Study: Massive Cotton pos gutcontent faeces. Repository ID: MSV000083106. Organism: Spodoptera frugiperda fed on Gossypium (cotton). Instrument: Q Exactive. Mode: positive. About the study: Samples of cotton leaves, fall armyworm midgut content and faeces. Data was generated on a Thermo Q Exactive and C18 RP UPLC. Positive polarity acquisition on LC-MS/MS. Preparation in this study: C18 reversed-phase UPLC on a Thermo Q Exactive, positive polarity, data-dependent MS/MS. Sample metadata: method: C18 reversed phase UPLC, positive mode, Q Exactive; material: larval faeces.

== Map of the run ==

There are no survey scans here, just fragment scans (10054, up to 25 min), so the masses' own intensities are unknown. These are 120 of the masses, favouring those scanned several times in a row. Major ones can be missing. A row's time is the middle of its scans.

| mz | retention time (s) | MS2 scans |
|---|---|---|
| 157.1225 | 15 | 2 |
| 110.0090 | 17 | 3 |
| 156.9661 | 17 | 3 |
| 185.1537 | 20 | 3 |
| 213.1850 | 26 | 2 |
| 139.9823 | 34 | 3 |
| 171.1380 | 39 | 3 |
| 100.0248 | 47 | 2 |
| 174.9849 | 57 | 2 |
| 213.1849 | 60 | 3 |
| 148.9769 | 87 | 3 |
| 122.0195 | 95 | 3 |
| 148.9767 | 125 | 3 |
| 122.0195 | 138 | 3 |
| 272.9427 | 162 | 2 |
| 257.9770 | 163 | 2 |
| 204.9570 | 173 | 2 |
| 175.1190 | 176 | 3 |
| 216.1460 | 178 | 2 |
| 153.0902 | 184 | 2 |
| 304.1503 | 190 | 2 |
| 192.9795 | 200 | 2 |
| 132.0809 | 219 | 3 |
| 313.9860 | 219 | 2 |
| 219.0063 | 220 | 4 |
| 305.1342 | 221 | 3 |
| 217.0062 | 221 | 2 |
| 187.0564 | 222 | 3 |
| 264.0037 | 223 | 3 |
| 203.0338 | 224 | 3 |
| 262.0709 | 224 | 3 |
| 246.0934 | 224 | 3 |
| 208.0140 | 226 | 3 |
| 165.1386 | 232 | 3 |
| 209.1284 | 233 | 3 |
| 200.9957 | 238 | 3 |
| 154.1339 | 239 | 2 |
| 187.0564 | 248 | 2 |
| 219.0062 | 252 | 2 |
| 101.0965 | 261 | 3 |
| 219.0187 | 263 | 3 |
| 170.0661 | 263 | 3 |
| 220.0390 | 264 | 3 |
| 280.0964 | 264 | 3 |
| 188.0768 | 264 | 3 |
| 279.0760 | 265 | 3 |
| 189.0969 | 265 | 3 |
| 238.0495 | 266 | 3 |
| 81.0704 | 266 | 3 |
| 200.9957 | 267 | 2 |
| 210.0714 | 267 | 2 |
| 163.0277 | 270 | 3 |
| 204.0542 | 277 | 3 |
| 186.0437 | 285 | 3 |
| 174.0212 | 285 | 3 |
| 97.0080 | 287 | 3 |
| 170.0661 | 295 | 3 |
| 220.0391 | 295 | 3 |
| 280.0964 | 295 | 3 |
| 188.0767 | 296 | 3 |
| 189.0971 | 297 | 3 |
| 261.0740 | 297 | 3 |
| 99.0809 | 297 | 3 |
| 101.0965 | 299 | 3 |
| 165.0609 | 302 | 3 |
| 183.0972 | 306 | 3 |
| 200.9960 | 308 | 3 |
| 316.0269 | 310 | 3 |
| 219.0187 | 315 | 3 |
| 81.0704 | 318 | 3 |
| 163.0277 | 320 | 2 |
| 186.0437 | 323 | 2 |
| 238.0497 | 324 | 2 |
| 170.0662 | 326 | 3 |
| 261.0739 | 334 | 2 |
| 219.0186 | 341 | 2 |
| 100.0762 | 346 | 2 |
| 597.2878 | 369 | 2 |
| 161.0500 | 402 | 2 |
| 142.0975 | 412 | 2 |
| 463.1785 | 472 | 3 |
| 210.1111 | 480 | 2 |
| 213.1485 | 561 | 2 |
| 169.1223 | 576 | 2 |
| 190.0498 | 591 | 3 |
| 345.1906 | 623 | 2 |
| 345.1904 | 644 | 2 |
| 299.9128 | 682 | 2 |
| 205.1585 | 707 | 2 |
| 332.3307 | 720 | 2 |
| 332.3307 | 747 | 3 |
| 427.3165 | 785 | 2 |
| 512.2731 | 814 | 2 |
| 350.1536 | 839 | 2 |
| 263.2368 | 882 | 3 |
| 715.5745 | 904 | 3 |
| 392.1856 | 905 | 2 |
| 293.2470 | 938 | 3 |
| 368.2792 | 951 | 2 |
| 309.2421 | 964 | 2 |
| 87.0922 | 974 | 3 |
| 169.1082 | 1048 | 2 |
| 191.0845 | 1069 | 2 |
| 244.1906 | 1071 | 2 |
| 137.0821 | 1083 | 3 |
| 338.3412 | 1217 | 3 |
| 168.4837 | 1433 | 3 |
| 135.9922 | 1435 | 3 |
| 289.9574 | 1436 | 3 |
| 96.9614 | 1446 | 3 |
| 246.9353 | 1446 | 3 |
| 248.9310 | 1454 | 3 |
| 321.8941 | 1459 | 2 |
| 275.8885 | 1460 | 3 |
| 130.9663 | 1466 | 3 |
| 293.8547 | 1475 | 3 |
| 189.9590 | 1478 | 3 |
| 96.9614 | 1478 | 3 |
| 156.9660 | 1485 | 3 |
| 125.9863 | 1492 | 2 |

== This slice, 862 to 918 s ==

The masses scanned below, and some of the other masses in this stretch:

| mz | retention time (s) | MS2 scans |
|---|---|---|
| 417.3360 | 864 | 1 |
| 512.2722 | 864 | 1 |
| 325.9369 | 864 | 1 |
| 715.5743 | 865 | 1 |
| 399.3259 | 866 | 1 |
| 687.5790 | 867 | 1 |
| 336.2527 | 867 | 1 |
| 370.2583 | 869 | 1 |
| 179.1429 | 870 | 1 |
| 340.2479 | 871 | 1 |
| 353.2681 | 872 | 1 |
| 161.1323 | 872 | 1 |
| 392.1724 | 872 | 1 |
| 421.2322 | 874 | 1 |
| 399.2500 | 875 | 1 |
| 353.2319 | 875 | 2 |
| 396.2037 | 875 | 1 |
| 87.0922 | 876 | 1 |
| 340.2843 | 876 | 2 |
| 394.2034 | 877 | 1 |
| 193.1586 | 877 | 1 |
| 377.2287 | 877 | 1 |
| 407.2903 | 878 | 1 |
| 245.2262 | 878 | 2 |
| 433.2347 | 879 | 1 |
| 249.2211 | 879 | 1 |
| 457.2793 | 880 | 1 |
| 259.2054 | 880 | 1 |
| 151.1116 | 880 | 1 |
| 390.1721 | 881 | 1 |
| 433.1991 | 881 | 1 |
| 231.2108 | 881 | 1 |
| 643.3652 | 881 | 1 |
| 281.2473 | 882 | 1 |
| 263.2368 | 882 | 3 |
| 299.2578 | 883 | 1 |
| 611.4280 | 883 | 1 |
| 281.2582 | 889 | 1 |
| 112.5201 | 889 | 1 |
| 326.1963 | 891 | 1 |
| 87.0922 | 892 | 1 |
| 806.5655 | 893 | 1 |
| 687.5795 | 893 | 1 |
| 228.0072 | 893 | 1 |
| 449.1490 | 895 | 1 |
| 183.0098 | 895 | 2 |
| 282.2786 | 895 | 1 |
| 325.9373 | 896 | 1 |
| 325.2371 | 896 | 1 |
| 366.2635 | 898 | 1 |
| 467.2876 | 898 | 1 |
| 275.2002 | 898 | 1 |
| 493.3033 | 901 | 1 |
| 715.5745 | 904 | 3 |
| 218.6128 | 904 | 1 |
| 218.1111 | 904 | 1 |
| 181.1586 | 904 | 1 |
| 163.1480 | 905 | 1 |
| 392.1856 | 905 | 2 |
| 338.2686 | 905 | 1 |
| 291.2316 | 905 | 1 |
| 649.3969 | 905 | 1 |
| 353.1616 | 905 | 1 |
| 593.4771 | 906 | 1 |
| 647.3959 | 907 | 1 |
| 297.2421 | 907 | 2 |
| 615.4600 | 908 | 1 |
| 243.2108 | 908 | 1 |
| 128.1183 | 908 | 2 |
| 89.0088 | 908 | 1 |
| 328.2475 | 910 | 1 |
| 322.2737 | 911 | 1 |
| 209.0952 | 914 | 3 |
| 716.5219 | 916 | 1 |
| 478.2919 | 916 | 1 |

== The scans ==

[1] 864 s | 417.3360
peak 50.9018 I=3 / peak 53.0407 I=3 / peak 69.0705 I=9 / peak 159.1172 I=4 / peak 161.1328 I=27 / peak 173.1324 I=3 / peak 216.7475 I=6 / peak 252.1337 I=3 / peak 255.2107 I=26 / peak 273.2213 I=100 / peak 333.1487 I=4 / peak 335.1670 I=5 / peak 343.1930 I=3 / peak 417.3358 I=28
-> Formula C27H44O3, ion [M+H]+. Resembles Tigogenin (CC1CCC2(OC1)OC1CC3C4CCC5CC(O)CCC5(C)C4CCC3(C)C1C2C) but not peak for peak; possibly an isomer.
Annotated peaks: 69.0705 C5H9+ | 159.1172 C12H15+ | 161.1328 C12H17+ | 173.1324 C13H17+ | 255.2107 C19H27+ loss of C8H18O3 | 273.2213 C19H29O+ loss of C8H16O2 | 417.3358 C27H45O3+ (precursor)

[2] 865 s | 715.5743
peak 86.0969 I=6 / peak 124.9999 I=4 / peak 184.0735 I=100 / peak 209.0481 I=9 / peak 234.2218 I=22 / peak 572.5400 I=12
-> Level 3: SM 35:2;O2 | C40H79N2O6P | [M+H]+.
Annotated peaks: 86.0969 C5H12N+ | 184.0735 C5H15NO4P+ | 234.2218 C16H28N+ | 572.5400 C38H70NO2+

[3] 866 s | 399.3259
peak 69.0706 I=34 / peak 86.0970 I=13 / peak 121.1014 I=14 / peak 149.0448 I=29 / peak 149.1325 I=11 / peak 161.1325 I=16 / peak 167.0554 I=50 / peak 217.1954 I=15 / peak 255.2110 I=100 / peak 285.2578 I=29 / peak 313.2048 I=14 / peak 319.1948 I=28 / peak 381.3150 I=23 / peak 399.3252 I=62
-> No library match. No confident formula. Low-mass fragments fit 161.1325 C12H17+, 149.1325 C11H17+, 149.0448 C5H9O5+, 121.1014 C9H13+, 86.0970 C5H12N+, 69.0706 C5H9+.

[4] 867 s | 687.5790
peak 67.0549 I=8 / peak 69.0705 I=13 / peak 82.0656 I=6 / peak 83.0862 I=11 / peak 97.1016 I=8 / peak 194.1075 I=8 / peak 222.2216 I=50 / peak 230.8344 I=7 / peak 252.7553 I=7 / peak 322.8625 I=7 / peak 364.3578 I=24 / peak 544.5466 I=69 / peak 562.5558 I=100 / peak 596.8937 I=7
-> Best ion formula, uncertain: C39H80N2O5P+. (p = 0.61).
Annotated peaks: 67.0549 C5H7+ | 69.0705 C5H9+ | 82.0656 C5H8N+ | 83.0862 C6H11+ | 97.1016 C7H13+ | 222.2216 C15H28N+ | 364.3578 C24H46NO+ | 544.5466 C37H70NO+ | 562.5558 C37H72NO2+ loss of C2H8NO3P
Candidates for C39H79N2O5P [M+H]+, with the chance of each: CCCCCCCCCCC=CC(O)C(COP(=O)(O)CCN)NC(=O)CCCCCCCCCCCCCCCCCCCCC (in silico): 0.09 | CCCCCCCCCCCCC=CC(O)C(COP(=O)(O)CCN)NC(=O)CCCCCCCCCCCCCCCCCCC (in silico): 0.05 | not listed: 0.86

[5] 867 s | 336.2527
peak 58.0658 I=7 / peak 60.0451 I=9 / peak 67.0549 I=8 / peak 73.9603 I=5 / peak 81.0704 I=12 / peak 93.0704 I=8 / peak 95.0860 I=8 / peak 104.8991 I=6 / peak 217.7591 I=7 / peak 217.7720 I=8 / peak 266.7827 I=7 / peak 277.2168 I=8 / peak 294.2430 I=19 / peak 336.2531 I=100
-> Composition C20H34NO3+; not identified further. (p = 0.97).
Annotated peaks: 58.0658 C3H8N+ | 60.0451 C2H6NO+ | 67.0549 C5H7+ | 81.0704 C6H9+ | 93.0704 C7H9+ | 95.0860 C7H11+ | 277.2168 C18H29O2+ loss of C2H5NO | 294.2430 C18H32NO2+ loss of C2H2O | 336.2531 C20H34NO3+ (precursor)

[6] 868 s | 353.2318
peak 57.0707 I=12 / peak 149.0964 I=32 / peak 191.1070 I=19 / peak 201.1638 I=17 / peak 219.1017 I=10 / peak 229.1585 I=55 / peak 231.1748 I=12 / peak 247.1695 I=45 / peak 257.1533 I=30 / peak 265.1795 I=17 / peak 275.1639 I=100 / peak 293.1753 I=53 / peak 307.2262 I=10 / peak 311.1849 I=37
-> C20H33O5+; most likely C20H32O5 as [M+H]+. No structure assigned.

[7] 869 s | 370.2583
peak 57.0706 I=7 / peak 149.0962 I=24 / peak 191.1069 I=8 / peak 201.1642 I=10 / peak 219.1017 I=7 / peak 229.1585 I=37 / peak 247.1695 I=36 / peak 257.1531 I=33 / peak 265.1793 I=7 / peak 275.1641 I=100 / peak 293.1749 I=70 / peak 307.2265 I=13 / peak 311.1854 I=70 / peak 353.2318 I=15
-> C20H36NO5+; most likely C20H32O5 as [M+NH4]+. No structure assigned. (p = 0.93).
Annotated peaks: 57.0706 C4H9+ | 149.0962 C10H13O+ | 191.1069 C12H15O2+ | 201.1642 C15H21+ | 275.1641 C17H23O3+ | 293.1749 C17H25O4+ | 311.1854 C17H27O5+ loss of C3H9N

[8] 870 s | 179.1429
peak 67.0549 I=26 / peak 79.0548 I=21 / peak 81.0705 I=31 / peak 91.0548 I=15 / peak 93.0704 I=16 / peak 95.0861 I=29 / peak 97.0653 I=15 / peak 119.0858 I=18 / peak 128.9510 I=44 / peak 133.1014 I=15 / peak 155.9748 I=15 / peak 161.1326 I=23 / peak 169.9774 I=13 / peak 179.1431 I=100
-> Composition C12H19O+; not identified further. (p = 1.00).
Annotated peaks: 67.0549 C5H7+ loss of C7H12O | 79.0548 C6H7+ loss of C6H12O | 81.0705 C6H9+ loss of C6H10O | 91.0548 C7H7+ loss of C5H12O | 93.0704 C7H9+ loss of C5H10O | 95.0861 C7H11+ loss of C5H8O | 97.0653 C6H9O+ loss of C6H10 | 119.0858 C9H11+ loss of C3H8O | 133.1014 C10H13+ loss of C2H6O | 161.1326 C12H17+ loss of H2O | 179.1431 C12H19O+ (precursor)

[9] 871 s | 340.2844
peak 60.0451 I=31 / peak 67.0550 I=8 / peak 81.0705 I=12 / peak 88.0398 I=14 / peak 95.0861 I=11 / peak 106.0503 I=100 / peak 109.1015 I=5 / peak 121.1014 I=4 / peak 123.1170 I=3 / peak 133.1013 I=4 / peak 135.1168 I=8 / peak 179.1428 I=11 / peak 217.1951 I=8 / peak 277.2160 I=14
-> C20H38NO3+; most likely C20H37NO3 as [M+H]+. No structure assigned. (p = 0.86).
Annotated peaks: 60.0451 C2H6NO+ | 67.0550 C5H7+ | 81.0705 C6H9+ | 88.0398 C3H6NO2+ | 95.0861 C7H11+ | 106.0503 C3H8NO3+ | 109.1015 C8H13+ | 121.1014 C9H13+ | 135.1168 C10H15+ | 179.1428 C12H19O+ loss of C8H19NO2

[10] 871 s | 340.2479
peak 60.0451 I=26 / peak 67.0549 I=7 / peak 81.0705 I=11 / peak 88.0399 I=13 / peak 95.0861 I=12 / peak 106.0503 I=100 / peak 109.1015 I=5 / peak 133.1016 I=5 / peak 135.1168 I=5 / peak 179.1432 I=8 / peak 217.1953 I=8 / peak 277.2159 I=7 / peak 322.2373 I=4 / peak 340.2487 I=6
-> Level 3: related to the [M+H-H2O]+ ion of 3-hydroxylauroyl serine, CCCCCCCCCC(O)CC(=O)NC(CO)C(=O)O, with +C4H6 (+54.0470 Da). That gives C19H34NO4+. The formula is firmer than the structure.
Annotated peaks: 60.0451 C2H6NO+ | 67.0549 C5H7+ | 81.0705 C6H9+ | 88.0399 C3H6NO2+ | 95.0861 C7H11+ | 106.0503 C3H8NO3+ | 109.1015 C8H13+ | 133.1016 C10H13+ | 135.1168 C10H15+ | 217.1953 C16H25+ loss of C3H9NO4 | 340.2487 C19H34NO4+ (precursor)

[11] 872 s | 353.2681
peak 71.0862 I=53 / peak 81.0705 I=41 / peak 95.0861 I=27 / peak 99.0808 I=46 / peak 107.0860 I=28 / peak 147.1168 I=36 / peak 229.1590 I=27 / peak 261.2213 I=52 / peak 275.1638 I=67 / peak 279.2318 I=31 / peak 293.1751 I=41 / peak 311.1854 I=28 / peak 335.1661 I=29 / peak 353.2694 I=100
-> Composition C21H37O4+; not identified further. (p = 0.97).
Annotated peaks: 71.0862 C5H11+ | 81.0705 C6H9+ | 95.0861 C7H11+ | 99.0808 C6H11O+ | 107.0860 C8H11+ | 147.1168 C11H15+ | 261.2213 C18H29O+ loss of C3H8O3 | 279.2318 C18H31O2+ loss of C3H6O2 | 353.2694 C21H37O4+ (precursor)

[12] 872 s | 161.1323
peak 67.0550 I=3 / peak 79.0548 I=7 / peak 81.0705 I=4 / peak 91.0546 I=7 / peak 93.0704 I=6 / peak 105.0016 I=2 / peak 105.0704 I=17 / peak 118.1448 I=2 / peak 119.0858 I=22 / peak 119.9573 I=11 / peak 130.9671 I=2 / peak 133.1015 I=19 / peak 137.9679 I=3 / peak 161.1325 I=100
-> Composition C12H17+; not identified further. (p = 1.00).
Annotated peaks: 67.0550 C5H7+ loss of C7H10 | 79.0548 C6H7+ loss of C6H10 | 81.0705 C6H9+ loss of C6H8 | 91.0546 C7H7+ loss of C5H10 | 93.0704 C7H9+ loss of C5H8 | 105.0704 C8H9+ loss of C4H8 | 119.0858 C9H11+ loss of C3H6 | 133.1015 C10H13+ loss of C2H4 | 161.1325 C12H17+ (precursor)

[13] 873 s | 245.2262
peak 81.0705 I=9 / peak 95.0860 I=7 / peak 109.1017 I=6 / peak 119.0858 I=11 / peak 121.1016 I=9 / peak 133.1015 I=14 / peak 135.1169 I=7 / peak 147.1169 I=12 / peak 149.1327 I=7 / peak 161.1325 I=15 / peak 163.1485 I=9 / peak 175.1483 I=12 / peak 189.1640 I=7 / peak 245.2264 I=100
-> Composition C18H29+; not identified further. (p = 1.00).
Annotated peaks: 81.0705 C6H9+ loss of C12H20 | 95.0860 C7H11+ loss of C11H18 | 109.1017 C8H13+ loss of C10H16 | 119.0858 C9H11+ loss of C9H18 | 121.1016 C9H13+ loss of C9H16 | 133.1015 C10H13+ loss of C8H16 | 135.1169 C10H15+ loss of C8H14 | 147.1169 C11H15+ loss of C7H14 | 149.1327 C11H17+ loss of C7H12 | 161.1325 C12H17+ loss of C6H12 | 163.1485 C12H19+ loss of C6H10 | 175.1483 C13H19+ loss of C5H10 | 189.1640 C14H21+ loss of C4H8 | 245.2264 C18H29+ (precursor)

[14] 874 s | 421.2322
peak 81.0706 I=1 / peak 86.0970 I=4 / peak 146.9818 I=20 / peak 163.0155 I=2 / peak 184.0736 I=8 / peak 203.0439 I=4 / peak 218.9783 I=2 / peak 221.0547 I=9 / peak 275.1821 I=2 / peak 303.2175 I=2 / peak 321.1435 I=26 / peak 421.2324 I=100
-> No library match. No confident formula. Low-mass fragments fit 86.0970 C5H12N+, 81.0706 C6H9+.

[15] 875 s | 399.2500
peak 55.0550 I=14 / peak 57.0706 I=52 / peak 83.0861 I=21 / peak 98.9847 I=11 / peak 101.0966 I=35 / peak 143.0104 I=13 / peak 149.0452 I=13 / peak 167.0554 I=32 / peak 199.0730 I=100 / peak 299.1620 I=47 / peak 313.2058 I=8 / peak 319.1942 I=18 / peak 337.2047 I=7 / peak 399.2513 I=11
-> C18H39O7P, seen as [M+H]+; assigned to Tri(butoxyethyl)phosphate, CCCCOCCOP(=O)(OCCOCCCC)OCCOCCCC. (p = 0.93). Likely class: Organic phosphoric acids and derivatives.
Annotated peaks: 55.0550 C4H7+ | 57.0706 C4H9+ from *CCCC | 83.0861 C6H11+ | 98.9847 H4O4P+ | 101.0966 C6H13O+ from *CCOCCCC | 143.0104 C2H8O5P+ | 199.0730 C6H16O5P+ | 299.1620 C12H28O6P+ from *OP(=O)(OCCOCCCC)OCCOCCCC | 399.2513 C18H40O7P+ (precursor)
Candidates for C18H39O7P [M+H]+, with the chance of each: Tri(butoxyethyl)phosphate, CCCCOCCOP(=O)(OCCOCCCC)OCCOCCCC: 0.93 | not listed: 0.07

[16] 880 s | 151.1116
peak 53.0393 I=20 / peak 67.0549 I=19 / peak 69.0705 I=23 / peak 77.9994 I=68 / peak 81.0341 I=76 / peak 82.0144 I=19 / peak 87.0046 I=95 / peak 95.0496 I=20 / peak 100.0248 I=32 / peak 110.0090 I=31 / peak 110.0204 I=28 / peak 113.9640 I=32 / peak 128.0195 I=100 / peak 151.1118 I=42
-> Composition C10H15O+; not identified further. May be an in-source fragment. Much of the strong signal is not assigned to this ion.

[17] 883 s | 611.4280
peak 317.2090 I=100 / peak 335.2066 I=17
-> Tentatively the lipid FA 18:3;O (C18H30O3, [2M+Na]+). Another ion of the same compound would help confirm this. (p = 0.51).
Annotated peaks: 317.2090 C18H30NaO3+

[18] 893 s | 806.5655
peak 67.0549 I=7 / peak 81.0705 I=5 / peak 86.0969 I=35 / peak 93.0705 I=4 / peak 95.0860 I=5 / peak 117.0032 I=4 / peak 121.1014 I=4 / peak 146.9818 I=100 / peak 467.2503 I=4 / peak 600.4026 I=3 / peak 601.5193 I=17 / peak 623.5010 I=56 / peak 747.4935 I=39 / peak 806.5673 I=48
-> C44H82NNaO8P+; most likely C44H82NO8P as [M+Na]+. No structure assigned. (p = 0.81).
Annotated peaks: 67.0549 C5H7+ | 81.0705 C6H9+ | 86.0969 C5H12N+ | 95.0860 C7H11+ | 146.9818 C2H5NaO4P+ | 747.4935 C41H73NaO8P+ loss of C3H9N | 806.5673 C44H82NNaO8P+ (precursor)

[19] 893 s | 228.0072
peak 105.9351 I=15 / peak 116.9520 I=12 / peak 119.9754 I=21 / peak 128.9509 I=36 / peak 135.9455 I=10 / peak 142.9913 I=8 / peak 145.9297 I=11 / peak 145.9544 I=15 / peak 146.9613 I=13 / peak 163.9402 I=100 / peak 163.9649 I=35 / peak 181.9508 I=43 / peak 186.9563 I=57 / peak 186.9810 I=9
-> Likely inorganic or metal-containing ion. (p = 0.80)

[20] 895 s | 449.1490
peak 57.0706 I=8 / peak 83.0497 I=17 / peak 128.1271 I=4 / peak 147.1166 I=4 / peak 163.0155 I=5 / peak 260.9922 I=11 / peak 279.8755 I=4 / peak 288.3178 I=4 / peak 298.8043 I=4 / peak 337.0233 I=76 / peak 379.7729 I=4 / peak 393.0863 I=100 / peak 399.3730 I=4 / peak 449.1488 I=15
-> Best ion formula, uncertain: C19H31O8P2+. (p = 0.72).
Annotated peaks: 57.0706 C4H9+ | 83.0497 C5H7O+ | 147.1166 C11H15+ | 163.0155 C5H8O4P+ | 260.9922 C5H11O8P2+ loss of C14H20 | 393.0863 C15H23O8P2+ loss of C4H8 | 449.1488 C19H31O8P2+ (precursor)
Candidates for C19H30O8P2 [M+H]+, with the chance of each: CC(C)(C)c1ccc(OP2(=O)OCC3(COP(=O)(O)OC3)CO2)c(C(C)(C)C)c1: 0.51 | not listed: 0.49

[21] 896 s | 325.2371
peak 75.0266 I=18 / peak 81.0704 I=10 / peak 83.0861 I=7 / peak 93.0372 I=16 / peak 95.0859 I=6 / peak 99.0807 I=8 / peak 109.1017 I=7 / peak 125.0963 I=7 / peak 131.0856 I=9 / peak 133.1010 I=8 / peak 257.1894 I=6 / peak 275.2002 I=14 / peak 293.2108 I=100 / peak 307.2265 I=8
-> Composition C19H33O4+; not identified further.

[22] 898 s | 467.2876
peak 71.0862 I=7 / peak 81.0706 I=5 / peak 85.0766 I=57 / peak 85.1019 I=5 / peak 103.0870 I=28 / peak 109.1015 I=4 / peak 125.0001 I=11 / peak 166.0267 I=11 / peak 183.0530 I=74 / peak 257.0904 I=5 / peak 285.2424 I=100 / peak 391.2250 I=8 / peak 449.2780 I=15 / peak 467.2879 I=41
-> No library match. Formula candidates: C26H40N2NaO4+ 0.27. Mass differences fit H2O to 449.2780. Low-mass fragments fit 103.0870 C4H11N2O+, 85.1019 C6H13+, 85.0766 C4H9N2+, 71.0862 C5H11+.

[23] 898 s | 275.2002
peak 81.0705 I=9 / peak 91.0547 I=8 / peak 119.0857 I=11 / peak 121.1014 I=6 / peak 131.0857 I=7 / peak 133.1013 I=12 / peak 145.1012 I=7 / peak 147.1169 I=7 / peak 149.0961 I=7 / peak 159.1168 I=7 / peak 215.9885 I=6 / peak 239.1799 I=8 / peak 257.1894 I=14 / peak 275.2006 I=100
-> Composition C18H27O2+; not identified further. (p = 1.00).
Annotated peaks: 81.0705 C6H9+ loss of C12H18O2 | 91.0547 C7H7+ loss of C11H20O2 | 119.0857 C9H11+ loss of C9H16O2 | 121.1014 C9H13+ loss of C9H14O2 | 131.0857 C10H11+ loss of C8H16O2 | 133.1013 C10H13+ loss of C8H14O2 | 145.1012 C11H13+ loss of C7H14O2 | 147.1169 C11H15+ loss of C7H12O2 | 149.0961 C10H13O+ loss of C8H14O | 159.1168 C12H15+ loss of C6H12O2 | 239.1799 C18H23+ loss of 2 H2O | 275.2006 C18H27O2+ (precursor)

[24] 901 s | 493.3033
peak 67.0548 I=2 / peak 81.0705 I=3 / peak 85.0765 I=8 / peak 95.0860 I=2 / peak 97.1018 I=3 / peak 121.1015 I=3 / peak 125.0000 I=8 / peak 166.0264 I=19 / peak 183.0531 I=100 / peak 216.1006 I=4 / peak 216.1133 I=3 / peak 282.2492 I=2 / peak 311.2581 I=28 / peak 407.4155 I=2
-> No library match. Formula candidates: C23H46N2O7P+ 0.32; C28H42N2NaO4+ 0.10. Low-mass fragments fit 85.0765 C4H9N2+.

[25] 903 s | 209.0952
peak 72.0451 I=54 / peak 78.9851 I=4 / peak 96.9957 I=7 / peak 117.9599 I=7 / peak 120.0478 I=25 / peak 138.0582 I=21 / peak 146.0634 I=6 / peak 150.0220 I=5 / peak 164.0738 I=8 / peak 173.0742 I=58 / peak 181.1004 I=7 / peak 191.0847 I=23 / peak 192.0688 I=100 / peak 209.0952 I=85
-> Best ion formula, uncertain: C7H17N2O3S+. The call may need more than this one scan. (p = 0.84).
Annotated peaks: 72.0451 C3H6NO+ loss of C4H11NO2S | 78.9851 CH3O2S+ loss of C6H14N2O | 96.9957 CH5O3S+ loss of C6H12N2 | 120.0478 C4H10NOS+ loss of C3H7NO2 | 138.0582 C4H12NO2S+ loss of C3H5NO | 146.0634 C6H12NOS+ loss of CH5NO2 | 150.0220 C4H8NO3S+ loss of C3H9N | 164.0738 C6H14NO2S+ loss of CH3NO | 173.0742 C7H13N2OS+ loss of 2 H2O | 181.1004 C6H17N2O2S+ loss of CO | 191.0847 C7H15N2O2S+ loss of H2O | 192.0688 C7H14NO3S+ loss of NH3 | 209.0952 C7H17N2O3S+ (precursor)

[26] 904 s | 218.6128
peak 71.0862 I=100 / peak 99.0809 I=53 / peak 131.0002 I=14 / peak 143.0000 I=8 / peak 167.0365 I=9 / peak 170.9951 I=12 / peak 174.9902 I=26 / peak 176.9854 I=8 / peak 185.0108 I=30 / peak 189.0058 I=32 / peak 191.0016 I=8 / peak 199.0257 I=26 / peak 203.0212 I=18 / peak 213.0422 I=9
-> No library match. No confident formula.

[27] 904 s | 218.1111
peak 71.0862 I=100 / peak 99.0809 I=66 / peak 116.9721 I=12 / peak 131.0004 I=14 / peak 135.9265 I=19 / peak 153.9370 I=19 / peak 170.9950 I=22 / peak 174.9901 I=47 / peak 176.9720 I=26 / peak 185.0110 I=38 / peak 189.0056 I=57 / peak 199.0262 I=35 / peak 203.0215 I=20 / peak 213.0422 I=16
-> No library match. No confident formula.

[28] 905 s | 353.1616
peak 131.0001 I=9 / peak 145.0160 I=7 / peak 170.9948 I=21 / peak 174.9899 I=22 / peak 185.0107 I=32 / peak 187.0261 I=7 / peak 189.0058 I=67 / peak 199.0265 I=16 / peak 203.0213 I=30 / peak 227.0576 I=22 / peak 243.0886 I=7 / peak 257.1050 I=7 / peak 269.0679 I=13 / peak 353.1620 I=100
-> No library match. Formula candidates: C16H22FN4O4+ 0.69. The first would be C16H21FN4O4 as [M+H]+. If C16H22FN4O4+: fragments: 269.0679 C10H10FN4O4+, 243.0886 C9H12FN4O3+, 227.0576 C8H8FN4O3+, 203.0213 C5H4FN4O4+, 199.0265 C6H4FN4O3+, 189.0058 C4H2FN4O4+, 185.0107 C5H2FN4O3+, 170.9948 C4FN4O3+.

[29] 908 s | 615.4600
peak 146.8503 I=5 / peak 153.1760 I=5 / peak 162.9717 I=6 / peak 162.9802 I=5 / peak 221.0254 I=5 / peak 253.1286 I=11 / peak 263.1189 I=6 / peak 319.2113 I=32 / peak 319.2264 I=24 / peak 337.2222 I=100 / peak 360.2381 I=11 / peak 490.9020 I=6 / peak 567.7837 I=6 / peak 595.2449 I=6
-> Composition C36H64NaO6+; not identified further. Another ion of the same compound would help confirm this. Much of the strong signal is not assigned to this ion.

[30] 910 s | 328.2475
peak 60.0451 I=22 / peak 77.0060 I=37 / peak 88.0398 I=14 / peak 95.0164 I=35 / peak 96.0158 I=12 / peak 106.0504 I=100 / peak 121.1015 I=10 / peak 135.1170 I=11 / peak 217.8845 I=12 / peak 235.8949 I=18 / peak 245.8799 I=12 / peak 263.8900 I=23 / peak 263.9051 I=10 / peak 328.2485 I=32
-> C18H34NO4+; most likely C18H33NO4 as [M+H]+. No structure assigned.

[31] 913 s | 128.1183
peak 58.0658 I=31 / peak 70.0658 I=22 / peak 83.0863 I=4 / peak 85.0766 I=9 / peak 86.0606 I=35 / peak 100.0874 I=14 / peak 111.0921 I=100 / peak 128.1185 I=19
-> Composition C6H14N3+; not identified further. (p = 1.00).
Annotated peaks: 58.0658 C3H8N+ loss of C3H6N2 | 70.0658 C4H8N+ loss of C2H6N2 | 85.0766 C4H9N2+ loss of C2H5N | 100.0874 C4H10N3+ loss of C2H4 | 111.0921 C6H11N2+ loss of NH3 | 128.1185 C6H14N3+ (precursor)
Candidates for C6H13N3 [M+H]+, with the chance of each: 3-(3-aminopropylamino)propanenitrile, N#CCCNCCCN: 0.10 | (2-methyl-1,4,5,6-tetrahydropyrimidin-6-yl)methanamine, CC1=NCCC(CN)N1: 0.06 | not listed: 0.84

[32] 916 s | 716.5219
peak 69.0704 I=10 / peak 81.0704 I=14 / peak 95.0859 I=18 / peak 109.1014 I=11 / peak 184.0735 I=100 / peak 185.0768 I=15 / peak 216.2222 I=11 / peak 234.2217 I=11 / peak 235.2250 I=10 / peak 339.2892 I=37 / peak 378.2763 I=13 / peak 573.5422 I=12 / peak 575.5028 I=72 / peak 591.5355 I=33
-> Composition C39H75NO8P+; not identified further. (p = 0.99). Likely class: Glycerophospholipids.
Annotated peaks: 69.0704 C5H9+ | 81.0704 C6H9+ | 95.0859 C7H11+ | 109.1014 C8H13+ | 184.0735 C5H15NO4P+ | 234.2217 C16H28N+ | 378.2763 C23H38O4+• | 591.5355 C38H71O4+ loss of CH4NO4P

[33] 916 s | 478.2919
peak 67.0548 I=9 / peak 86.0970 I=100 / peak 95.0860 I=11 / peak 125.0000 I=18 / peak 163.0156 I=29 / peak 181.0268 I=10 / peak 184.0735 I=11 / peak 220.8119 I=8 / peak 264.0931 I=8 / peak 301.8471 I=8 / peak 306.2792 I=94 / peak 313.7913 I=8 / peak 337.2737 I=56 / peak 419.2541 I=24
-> Composition C23H45NO7P+; not identified further. A better scan would help confirm this. (p = 0.95).
Annotated peaks: 67.0548 C5H7+ | 86.0970 C5H12N+ | 95.0860 C7H11+ | 125.0000 C2H6O4P+ | 163.0156 C5H8O4P+ | 181.0268 C5H10O5P+ | 184.0735 C5H15NO4P+ | 306.2792 C20H36NO+ loss of C3H9O6P | 337.2737 C21H37O3+ loss of C2H8NO4P

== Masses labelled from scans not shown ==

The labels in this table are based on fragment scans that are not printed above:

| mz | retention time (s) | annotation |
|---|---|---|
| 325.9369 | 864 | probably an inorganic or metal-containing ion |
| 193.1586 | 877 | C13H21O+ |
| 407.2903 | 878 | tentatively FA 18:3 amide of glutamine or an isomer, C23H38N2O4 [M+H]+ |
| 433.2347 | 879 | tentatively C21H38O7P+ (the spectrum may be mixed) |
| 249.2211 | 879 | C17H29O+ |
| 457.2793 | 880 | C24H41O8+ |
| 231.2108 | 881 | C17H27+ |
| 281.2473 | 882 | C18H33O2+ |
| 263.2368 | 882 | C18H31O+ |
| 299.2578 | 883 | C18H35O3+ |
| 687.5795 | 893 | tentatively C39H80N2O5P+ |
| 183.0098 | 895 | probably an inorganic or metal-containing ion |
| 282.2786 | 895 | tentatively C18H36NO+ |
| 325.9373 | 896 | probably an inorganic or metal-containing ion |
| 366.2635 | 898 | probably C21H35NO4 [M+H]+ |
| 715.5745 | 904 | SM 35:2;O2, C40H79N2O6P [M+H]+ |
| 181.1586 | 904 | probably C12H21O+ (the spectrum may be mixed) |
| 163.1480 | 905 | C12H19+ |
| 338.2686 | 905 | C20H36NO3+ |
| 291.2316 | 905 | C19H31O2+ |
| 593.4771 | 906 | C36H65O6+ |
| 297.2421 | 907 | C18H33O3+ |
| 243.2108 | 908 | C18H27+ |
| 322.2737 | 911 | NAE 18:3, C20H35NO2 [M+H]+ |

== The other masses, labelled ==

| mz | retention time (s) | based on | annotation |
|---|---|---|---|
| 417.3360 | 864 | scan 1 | tentatively Tigogenin or an isomer, C27H44O3 [M+H]+ |
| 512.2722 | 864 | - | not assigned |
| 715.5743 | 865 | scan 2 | SM 35:2;O2, C40H79N2O6P [M+H]+ |
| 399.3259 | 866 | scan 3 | not assigned |
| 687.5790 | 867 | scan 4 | tentatively C39H80N2O5P+ |
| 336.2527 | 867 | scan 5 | C20H34NO3+ |
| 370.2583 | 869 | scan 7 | probably C20H32O5 [M+NH4]+ |
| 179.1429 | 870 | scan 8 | C12H19O+ |
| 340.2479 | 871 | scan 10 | C19H34NO4+ |
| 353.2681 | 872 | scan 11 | C21H37O4+ |
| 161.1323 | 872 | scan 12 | C12H17+ |
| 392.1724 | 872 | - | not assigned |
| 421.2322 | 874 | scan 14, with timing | probably [M+Na]+ of the molecule that gives 399.2500 (Tri(butoxyethyl)phosphate), usually a lab contaminant |
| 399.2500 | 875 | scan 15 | Tri(butoxyethyl)phosphate, C18H39O7P [M+H]+, usually a lab contaminant |
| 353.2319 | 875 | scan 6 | probably C20H32O5 [M+H]+ |
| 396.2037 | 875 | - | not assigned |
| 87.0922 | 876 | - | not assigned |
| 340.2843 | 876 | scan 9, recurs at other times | probably C20H37NO3 [M+H]+ (perhaps background, or a peak's tail) |
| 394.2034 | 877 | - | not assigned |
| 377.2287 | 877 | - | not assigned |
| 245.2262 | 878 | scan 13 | C18H29+ |
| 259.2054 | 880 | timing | probably [M+H-2H2O]+ of the molecule that gives 611.4280 (tentatively FA 18:3;O) |
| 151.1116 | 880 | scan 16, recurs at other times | probably C10H15O+ (the spectrum may be mixed) (perhaps background, or a peak's tail) |
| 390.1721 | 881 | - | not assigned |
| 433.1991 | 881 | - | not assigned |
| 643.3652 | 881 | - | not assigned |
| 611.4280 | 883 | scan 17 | tentatively FA 18:3;O, C18H30O3 [2M+Na]+ |
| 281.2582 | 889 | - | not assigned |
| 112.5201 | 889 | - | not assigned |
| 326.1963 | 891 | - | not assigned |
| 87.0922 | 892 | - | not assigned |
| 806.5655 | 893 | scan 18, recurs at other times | probably C44H82NO8P [M+Na]+ (perhaps background, or a peak's tail) |
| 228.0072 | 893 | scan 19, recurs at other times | probably an inorganic or metal-containing ion (perhaps background, or a peak's tail) |
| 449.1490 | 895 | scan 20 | tentatively C19H31O8P2+ |
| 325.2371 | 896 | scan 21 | probably C19H33O4+ |
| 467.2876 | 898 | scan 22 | not assigned |
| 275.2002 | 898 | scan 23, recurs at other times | C18H27O2+ (perhaps background, or a peak's tail) |
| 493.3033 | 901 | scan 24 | not assigned |
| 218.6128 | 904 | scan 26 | not assigned |
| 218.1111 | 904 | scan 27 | not assigned |
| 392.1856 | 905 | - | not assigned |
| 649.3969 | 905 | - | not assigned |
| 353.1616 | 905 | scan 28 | not assigned |
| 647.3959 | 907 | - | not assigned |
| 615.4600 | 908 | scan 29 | probably C36H64NaO6+ (the spectrum may be mixed) |
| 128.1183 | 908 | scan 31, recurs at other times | C6H14N3+ (perhaps background, or a peak's tail) |
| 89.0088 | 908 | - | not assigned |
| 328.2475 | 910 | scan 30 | probably C18H33NO4 [M+H]+ |
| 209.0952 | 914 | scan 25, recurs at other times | tentatively C7H17N2O3S+ (perhaps background, or a peak's tail) |
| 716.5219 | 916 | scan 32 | C39H75NO8P+ |
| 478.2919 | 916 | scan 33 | probably C23H45NO7P+ |

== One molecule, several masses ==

- At 875 s, 2 masses probably come from one molecule, Tri(butoxyethyl)phosphate (C18H39O7P), usually a lab contaminant: 399.2500 [M+H]+ and 421.2322 [M+Na]+.
- At 883 s, 2 masses probably come from one molecule, tentatively FA 18:3;O (C18H30O3): 611.4280 [2M+Na]+ and 259.2054 [M+H-2H2O]+.